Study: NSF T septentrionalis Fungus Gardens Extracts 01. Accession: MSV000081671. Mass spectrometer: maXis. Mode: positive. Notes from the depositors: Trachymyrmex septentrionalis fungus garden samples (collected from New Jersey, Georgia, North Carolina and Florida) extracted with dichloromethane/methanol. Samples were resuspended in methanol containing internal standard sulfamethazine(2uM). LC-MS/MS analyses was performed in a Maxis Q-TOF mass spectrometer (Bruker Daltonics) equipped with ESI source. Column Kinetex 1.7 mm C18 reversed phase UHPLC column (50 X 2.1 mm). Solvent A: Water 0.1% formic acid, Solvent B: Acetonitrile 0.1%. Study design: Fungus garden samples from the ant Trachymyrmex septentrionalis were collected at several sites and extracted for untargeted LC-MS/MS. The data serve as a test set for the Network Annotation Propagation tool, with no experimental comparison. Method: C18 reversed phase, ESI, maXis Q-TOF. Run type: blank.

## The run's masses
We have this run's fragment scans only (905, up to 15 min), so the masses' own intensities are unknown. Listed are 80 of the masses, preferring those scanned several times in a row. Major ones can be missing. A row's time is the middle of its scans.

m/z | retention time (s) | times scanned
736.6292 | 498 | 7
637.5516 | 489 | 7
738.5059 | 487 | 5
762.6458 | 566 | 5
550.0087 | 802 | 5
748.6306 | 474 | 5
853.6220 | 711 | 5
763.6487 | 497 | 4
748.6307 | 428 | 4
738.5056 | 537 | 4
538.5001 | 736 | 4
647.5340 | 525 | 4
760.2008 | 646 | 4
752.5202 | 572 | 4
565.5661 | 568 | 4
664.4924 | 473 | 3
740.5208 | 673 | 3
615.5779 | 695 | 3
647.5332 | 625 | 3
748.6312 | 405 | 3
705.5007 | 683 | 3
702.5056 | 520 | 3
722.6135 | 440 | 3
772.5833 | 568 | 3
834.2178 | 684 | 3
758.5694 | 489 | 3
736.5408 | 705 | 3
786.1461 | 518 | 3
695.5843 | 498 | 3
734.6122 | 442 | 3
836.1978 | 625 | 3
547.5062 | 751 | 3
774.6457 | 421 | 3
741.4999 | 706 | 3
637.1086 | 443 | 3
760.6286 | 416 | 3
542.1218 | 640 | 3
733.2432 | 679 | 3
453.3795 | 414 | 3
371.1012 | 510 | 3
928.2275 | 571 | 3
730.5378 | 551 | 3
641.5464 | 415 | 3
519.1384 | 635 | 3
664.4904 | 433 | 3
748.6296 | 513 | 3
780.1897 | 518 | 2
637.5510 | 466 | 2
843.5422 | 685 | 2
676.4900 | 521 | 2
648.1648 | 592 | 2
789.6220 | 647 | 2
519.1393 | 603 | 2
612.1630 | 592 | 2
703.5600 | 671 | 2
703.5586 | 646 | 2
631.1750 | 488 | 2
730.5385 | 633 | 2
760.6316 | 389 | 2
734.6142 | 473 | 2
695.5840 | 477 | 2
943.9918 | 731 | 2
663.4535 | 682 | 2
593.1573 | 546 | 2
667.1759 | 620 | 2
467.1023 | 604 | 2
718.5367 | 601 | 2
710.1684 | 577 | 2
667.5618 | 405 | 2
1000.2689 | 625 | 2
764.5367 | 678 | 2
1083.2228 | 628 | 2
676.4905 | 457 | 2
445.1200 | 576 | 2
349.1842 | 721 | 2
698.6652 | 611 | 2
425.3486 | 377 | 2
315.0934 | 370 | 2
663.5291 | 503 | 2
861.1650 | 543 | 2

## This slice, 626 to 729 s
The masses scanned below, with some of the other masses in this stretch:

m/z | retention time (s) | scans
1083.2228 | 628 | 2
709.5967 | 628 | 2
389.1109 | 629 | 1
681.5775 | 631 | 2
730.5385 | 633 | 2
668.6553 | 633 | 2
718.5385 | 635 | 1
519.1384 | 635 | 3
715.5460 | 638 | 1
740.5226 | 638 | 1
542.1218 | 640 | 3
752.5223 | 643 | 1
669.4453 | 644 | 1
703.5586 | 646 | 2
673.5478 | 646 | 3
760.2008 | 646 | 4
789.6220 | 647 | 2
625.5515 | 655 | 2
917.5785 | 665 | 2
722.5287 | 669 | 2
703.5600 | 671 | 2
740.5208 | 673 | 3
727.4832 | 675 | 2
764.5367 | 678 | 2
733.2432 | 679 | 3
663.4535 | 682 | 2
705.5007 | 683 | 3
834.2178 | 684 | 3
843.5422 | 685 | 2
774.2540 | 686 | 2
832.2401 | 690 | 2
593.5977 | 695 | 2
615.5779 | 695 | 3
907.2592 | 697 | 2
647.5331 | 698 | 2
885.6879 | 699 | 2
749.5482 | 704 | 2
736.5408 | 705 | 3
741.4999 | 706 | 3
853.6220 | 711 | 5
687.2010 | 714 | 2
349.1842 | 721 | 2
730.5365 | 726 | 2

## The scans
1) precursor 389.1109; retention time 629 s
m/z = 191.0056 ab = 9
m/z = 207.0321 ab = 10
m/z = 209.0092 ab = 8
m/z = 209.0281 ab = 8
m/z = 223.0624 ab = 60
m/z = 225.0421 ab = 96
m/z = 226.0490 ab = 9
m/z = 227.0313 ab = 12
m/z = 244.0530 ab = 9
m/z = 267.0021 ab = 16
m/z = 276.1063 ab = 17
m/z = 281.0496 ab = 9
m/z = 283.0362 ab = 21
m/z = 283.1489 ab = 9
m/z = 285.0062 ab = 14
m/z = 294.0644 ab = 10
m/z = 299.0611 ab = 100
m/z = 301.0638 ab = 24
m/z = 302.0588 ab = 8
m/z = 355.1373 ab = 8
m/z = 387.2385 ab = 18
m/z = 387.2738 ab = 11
Likely siloxane background ion. Confidence 0.66.

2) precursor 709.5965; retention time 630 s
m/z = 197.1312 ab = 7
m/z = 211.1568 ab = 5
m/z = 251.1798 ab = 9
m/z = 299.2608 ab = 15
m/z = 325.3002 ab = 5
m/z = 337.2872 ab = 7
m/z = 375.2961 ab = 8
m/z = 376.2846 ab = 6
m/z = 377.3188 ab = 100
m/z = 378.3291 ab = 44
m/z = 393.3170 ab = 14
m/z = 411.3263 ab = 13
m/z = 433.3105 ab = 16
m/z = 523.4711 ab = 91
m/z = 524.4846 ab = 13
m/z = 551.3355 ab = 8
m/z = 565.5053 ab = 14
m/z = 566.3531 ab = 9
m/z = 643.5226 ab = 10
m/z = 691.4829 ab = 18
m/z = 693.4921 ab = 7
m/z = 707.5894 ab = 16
Tentative composition C46H78NO4+. What was isolated is the M+1 isotope of that ion. Confidence 0.53.

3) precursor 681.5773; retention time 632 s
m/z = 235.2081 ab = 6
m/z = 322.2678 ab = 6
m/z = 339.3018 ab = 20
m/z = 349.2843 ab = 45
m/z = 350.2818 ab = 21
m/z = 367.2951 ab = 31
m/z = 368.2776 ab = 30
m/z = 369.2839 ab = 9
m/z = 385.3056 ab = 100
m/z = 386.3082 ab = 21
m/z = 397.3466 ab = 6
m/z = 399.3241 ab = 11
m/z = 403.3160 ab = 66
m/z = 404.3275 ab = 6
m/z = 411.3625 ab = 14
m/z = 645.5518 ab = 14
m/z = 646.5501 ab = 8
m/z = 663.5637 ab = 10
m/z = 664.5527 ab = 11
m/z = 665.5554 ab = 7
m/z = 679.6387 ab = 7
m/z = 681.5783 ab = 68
C40H77N2O6+; most likely C40H76N2O6 as [M+H]+. No structure assigned. Confidence 0.85. Class: Carboxylic acids and derivatives.
Peak formulas, by exact mass:
- 339.3018: C20H39N2O2+
- 349.2843: C21H37N2O2+
- 350.2818: C22H38O3+•
- 367.2951: C21H39N2O3+
- 368.2776: C21H38NO4+
- 385.3056: C21H41N2O4+
- 403.3160: C21H43N2O5+
- 663.5637: C40H75N2O5+ loss of H2O
- 664.5527: C40H74NO6+ loss of NH3
- 681.5783: precursor

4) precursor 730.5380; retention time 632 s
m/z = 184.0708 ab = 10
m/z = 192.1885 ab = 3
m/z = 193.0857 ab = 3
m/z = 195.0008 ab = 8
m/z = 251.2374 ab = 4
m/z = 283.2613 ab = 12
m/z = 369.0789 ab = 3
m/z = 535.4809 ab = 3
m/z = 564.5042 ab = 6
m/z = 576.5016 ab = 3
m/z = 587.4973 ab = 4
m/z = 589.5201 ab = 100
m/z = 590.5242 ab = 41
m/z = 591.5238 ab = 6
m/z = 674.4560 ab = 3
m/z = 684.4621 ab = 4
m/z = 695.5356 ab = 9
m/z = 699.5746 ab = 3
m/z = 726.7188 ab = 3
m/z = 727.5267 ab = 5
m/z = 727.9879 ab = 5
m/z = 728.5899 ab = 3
The ion is C40H77NO8P+. Confidence 0.99.
Peak formulas, by exact mass:
- 589.5201: C38H69O4+

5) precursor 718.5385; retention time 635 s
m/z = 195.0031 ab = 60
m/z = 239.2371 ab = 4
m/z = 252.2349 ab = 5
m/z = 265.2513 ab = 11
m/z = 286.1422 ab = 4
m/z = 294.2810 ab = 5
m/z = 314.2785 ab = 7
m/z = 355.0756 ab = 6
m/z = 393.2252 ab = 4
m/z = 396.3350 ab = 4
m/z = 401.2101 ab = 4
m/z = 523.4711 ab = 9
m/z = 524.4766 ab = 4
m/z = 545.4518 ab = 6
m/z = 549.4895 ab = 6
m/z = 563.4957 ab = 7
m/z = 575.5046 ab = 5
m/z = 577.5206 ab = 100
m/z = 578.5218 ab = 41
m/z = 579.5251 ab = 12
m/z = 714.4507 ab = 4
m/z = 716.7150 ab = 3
Lipid: PE 34:1 (C39H76NO8P, [M+H]+). Sum composition; the individual chains are not resolved.
Peak formulas, by exact mass:
- 239.2371: C16H31O+
- 265.2513: C18H33O+
- 523.4711: C33H63O4+
- 575.5046: C37H67O4+
- 577.5206: C37H69O4+

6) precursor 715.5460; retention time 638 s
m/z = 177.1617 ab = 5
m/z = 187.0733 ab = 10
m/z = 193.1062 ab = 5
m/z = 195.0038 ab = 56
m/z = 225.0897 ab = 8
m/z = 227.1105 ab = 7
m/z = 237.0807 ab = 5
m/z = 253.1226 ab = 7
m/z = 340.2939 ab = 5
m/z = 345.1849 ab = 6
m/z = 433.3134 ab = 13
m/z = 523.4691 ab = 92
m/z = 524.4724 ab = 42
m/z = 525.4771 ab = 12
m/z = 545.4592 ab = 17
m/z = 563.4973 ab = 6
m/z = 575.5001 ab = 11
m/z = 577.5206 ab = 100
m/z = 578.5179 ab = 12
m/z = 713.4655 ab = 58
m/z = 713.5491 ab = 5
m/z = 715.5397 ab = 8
Tentative composition C40H71N6O5+. The call may need more than this one scan. Confidence 0.55.
Peak formulas, by exact mass:
- 187.0733: C8H7N6+
- 193.1062: C8H17O5+
- 253.1226: C17H17O2+
- 345.1849: C24H25O2+
- 433.3134: C19H41N6O5+
- 578.5179: C37H64N5+
- 715.5397: precursor

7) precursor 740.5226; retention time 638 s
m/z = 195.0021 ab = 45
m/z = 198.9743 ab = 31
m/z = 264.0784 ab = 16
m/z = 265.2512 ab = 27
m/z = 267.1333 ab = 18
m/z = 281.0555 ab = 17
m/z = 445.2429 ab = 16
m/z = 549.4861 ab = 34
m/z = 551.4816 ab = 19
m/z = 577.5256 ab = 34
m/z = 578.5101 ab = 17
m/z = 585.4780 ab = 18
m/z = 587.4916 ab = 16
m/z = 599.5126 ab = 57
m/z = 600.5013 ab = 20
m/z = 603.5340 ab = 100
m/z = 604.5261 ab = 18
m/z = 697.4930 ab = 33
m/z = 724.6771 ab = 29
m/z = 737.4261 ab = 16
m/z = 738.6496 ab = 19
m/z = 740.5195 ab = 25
Appears at about the same time as scan 5, and the two masses fit one molecule, C39H76NO8P, as [M+H]+ there and [M+Na]+ here. Without that clue: Tentative composition C41H75NO8P+.

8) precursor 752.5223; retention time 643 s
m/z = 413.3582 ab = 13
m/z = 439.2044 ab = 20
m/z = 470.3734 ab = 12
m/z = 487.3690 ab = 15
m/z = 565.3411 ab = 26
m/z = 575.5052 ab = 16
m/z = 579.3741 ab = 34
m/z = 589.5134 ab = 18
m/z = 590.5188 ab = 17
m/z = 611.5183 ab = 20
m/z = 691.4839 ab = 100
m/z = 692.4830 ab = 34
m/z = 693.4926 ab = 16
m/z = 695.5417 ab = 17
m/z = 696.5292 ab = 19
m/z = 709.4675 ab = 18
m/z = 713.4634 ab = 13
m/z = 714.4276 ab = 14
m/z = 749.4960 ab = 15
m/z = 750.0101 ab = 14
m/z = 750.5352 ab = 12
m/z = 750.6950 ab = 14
Tentative composition C40H76NNaO8P+. Another ion of the same compound would help confirm this.

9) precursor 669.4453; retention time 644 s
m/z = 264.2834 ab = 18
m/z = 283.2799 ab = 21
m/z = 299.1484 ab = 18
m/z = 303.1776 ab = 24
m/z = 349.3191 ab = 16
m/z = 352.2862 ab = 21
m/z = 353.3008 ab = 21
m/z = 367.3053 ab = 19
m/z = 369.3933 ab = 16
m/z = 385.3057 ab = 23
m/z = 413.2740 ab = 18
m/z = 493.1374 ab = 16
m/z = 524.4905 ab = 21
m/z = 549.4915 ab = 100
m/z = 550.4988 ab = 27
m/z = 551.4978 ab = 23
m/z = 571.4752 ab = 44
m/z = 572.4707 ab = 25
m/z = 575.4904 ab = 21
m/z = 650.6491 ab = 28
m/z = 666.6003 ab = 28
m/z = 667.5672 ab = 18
Tentative composition C35H67NaO8P+. Another ion of the same compound would help confirm this. Some main peaks are unassigned, so the spectrum may be mixed.

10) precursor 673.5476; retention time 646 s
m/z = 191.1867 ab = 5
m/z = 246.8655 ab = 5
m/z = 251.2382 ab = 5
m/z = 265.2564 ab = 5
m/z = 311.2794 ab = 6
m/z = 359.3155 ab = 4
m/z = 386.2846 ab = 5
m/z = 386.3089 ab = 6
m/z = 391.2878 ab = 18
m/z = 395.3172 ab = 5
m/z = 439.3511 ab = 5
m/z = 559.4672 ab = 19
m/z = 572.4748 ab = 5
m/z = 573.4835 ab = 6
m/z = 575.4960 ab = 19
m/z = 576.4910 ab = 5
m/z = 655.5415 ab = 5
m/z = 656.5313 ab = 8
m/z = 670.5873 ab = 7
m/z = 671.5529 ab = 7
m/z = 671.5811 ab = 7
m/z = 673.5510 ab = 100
The ion is C39H74N2NaO5+. Another ion of the same compound would help confirm this.

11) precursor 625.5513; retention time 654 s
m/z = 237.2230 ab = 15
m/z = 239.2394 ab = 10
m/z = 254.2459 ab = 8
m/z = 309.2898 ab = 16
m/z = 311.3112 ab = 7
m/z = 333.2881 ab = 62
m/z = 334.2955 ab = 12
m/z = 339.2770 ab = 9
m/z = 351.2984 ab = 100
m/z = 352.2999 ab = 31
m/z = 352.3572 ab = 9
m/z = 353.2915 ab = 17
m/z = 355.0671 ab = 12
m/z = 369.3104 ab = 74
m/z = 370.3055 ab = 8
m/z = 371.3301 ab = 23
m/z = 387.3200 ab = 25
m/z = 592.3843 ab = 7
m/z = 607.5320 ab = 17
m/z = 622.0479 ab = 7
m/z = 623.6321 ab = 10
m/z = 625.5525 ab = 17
C37H73N2O5+; most likely C37H72N2O5 as [M+H]+. No structure assigned.

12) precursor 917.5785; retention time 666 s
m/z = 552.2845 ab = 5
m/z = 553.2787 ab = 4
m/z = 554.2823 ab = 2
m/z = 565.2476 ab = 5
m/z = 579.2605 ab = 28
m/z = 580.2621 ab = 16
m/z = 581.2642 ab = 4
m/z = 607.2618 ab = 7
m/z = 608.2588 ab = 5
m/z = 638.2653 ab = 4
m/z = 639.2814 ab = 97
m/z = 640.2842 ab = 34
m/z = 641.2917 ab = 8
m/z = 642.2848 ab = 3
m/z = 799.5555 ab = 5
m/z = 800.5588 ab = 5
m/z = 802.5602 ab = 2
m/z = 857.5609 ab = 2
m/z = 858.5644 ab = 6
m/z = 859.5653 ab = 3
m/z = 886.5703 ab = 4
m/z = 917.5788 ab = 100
Tentative composition C56H77N4O7+. Confidence 0.51.
Peak formulas, by exact mass:
- 552.2845: C34H38N3O4+
- 553.2787: C33H37N4O4+
- 579.2605: C34H35N4O5+
- 639.2814: C36H39N4O7+
- 917.5788: precursor
Chance of each structure for C56H76N4O7 [M+H]+:
- C=Cc1c(C)c2cc3nc(c4c5nc(cc6[nH]c(cc1[nH]2)c(C)c6CC)C(C)=C5C(=O)OC4(OC)C(=O)OC)C(CCC(=O)OCC=C(C)CCCC(C)CCCC(C)CCCC(C)C)C3C, p=0.16
- C=Cc1c2[nH]c(c1C)C=C1N=C(C(=C(O)C(=O)OC)C3=NC(=CC4=NC(=C2)C(C)=C4CC)C(C)=C3C(=O)OC)C(CCC(=O)OCC=C(C)CCCC(C)CCCC(C)CCCC(C)C)C1C, p=0.05
- not listed, p=0.79

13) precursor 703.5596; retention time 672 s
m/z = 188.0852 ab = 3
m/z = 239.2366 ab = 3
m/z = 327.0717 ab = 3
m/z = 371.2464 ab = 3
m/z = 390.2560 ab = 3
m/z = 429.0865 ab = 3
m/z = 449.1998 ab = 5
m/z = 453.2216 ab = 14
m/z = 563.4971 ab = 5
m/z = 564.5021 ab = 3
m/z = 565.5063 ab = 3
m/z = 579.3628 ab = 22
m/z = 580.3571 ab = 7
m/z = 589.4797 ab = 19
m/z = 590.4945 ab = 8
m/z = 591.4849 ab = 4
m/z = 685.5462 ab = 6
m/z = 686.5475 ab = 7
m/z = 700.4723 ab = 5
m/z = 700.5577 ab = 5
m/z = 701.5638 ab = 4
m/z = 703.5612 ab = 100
Tentative composition C40H76N2NaO6+. Another ion of the same compound would help confirm this.

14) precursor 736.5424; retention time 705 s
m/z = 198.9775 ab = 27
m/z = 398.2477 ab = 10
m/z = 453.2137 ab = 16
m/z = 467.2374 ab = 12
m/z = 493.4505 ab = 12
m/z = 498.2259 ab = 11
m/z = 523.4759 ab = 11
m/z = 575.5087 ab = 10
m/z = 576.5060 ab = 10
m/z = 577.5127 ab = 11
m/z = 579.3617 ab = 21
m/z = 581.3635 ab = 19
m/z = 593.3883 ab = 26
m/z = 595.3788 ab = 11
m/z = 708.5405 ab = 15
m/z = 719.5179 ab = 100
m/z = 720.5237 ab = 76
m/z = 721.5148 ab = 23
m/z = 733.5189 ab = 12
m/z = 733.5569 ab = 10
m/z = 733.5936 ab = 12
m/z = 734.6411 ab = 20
Best formula C39H75N3O8 as [M+Na]+; not identified further.
Peak formulas, by exact mass:
- 467.2374: C21H36N2NaO8+
- 493.4505: C32H58N2Na+
- 523.4759: C36H61NO+•
- 576.5060: C33H67N3NaO3+
- 577.5127: C32H69N2O6+
- 579.3617: C29H52N2NaO8+
- 581.3635: C28H52N3NaO8+•
- 593.3883: C31H56NNaO8+•
- 595.3788: C29H54N3NaO8+•
- 719.5179: C39H72N2NaO8+ loss of NH3
- 720.5237: C39H73N2NaO8+•

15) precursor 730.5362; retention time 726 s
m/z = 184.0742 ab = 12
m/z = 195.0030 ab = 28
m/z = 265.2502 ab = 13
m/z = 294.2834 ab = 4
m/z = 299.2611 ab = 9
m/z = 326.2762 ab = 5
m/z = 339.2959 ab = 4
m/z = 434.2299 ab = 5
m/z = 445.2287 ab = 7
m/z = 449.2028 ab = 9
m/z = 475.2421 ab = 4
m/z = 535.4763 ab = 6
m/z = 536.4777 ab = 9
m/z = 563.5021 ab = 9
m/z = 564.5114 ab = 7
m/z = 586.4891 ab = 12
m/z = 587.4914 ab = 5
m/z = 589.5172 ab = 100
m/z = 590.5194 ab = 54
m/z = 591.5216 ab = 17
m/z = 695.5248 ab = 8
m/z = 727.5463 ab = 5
The ion is C40H77NO8P+. Confidence 0.99.
Peak formulas, by exact mass:
- 434.2299: C20H37NO7P+
- 536.4777: C30H67NO4P+
- 563.5021: C36H67O4+
- 589.5172: C38H69O4+

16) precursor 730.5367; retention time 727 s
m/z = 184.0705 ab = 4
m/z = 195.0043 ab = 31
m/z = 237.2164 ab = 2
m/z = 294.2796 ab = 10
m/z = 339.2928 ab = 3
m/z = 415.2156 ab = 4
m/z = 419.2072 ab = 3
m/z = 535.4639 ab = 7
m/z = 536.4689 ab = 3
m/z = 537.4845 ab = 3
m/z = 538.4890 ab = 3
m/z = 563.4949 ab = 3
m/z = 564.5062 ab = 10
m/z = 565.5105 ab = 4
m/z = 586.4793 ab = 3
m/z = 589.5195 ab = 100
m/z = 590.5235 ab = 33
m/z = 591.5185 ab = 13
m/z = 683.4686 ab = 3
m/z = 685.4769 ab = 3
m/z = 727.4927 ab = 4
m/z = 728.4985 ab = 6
PE 35:2, C40H76NO8P, [M+H]+; phosphatidylethanolamine by its class-specific fragments. Sum composition; the individual chains are not resolved.
Peak formulas, by exact mass:
- 195.0043: C5H8O6P+
- 294.2796: C19H36NO+
- 589.5195: C38H69O4+

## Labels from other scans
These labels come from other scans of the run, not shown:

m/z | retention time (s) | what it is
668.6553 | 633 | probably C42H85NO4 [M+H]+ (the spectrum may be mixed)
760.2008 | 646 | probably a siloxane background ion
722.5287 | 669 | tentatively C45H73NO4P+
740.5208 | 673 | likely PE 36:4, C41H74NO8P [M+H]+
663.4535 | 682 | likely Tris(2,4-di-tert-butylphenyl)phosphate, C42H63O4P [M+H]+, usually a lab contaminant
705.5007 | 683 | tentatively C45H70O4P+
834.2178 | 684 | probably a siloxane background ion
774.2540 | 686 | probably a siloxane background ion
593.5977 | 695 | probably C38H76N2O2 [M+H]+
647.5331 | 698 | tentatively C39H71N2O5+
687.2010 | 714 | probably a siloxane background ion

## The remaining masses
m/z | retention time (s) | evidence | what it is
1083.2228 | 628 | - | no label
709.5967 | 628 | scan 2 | perhaps an isotope peak of C46H78NO4+
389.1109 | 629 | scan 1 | probably a siloxane background ion
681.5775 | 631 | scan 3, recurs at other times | probably C40H76N2O6 [M+H]+ (perhaps background, or a peak's tail)
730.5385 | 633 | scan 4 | C40H77NO8P+
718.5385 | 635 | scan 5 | PE 34:1, C39H76NO8P [M+H]+
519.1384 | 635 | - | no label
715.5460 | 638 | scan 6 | tentatively C40H71N6O5+
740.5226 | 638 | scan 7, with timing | tentatively C41H75NO8P+, though it may just be [M+Na]+ of the molecule that gives 718.5385 (PE 34:1)
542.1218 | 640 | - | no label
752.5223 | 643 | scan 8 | tentatively C40H76NNaO8P+
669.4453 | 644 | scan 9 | tentatively C35H67NaO8P+ (the spectrum may be mixed)
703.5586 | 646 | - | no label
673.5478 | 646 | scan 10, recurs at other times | probably C39H74N2NaO5+ (perhaps background, or a peak's tail)
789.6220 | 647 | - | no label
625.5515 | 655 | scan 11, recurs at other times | probably C37H72N2O5 [M+H]+ (perhaps background, or a peak's tail)
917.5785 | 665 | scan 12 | tentatively C56H77N4O7+
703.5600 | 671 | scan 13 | tentatively C40H76N2NaO6+
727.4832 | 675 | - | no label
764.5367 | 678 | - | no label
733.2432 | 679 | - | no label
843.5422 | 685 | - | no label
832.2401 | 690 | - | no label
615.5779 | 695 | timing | probably [M+Na]+ of the molecule that gives 593.5977 (C38H76N2O2)
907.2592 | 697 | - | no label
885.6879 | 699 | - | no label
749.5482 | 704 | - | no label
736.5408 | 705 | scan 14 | probably C39H75N3O8 [M+Na]+
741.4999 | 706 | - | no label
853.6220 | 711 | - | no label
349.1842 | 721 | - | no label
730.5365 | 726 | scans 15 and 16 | PE 35:2, C40H76NO8P [M+H]+

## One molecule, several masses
- At 695 s, 2 masses probably come from one molecule, C38H76N2O2: 593.5977 [M+H]+ and 615.5779 [M+Na]+.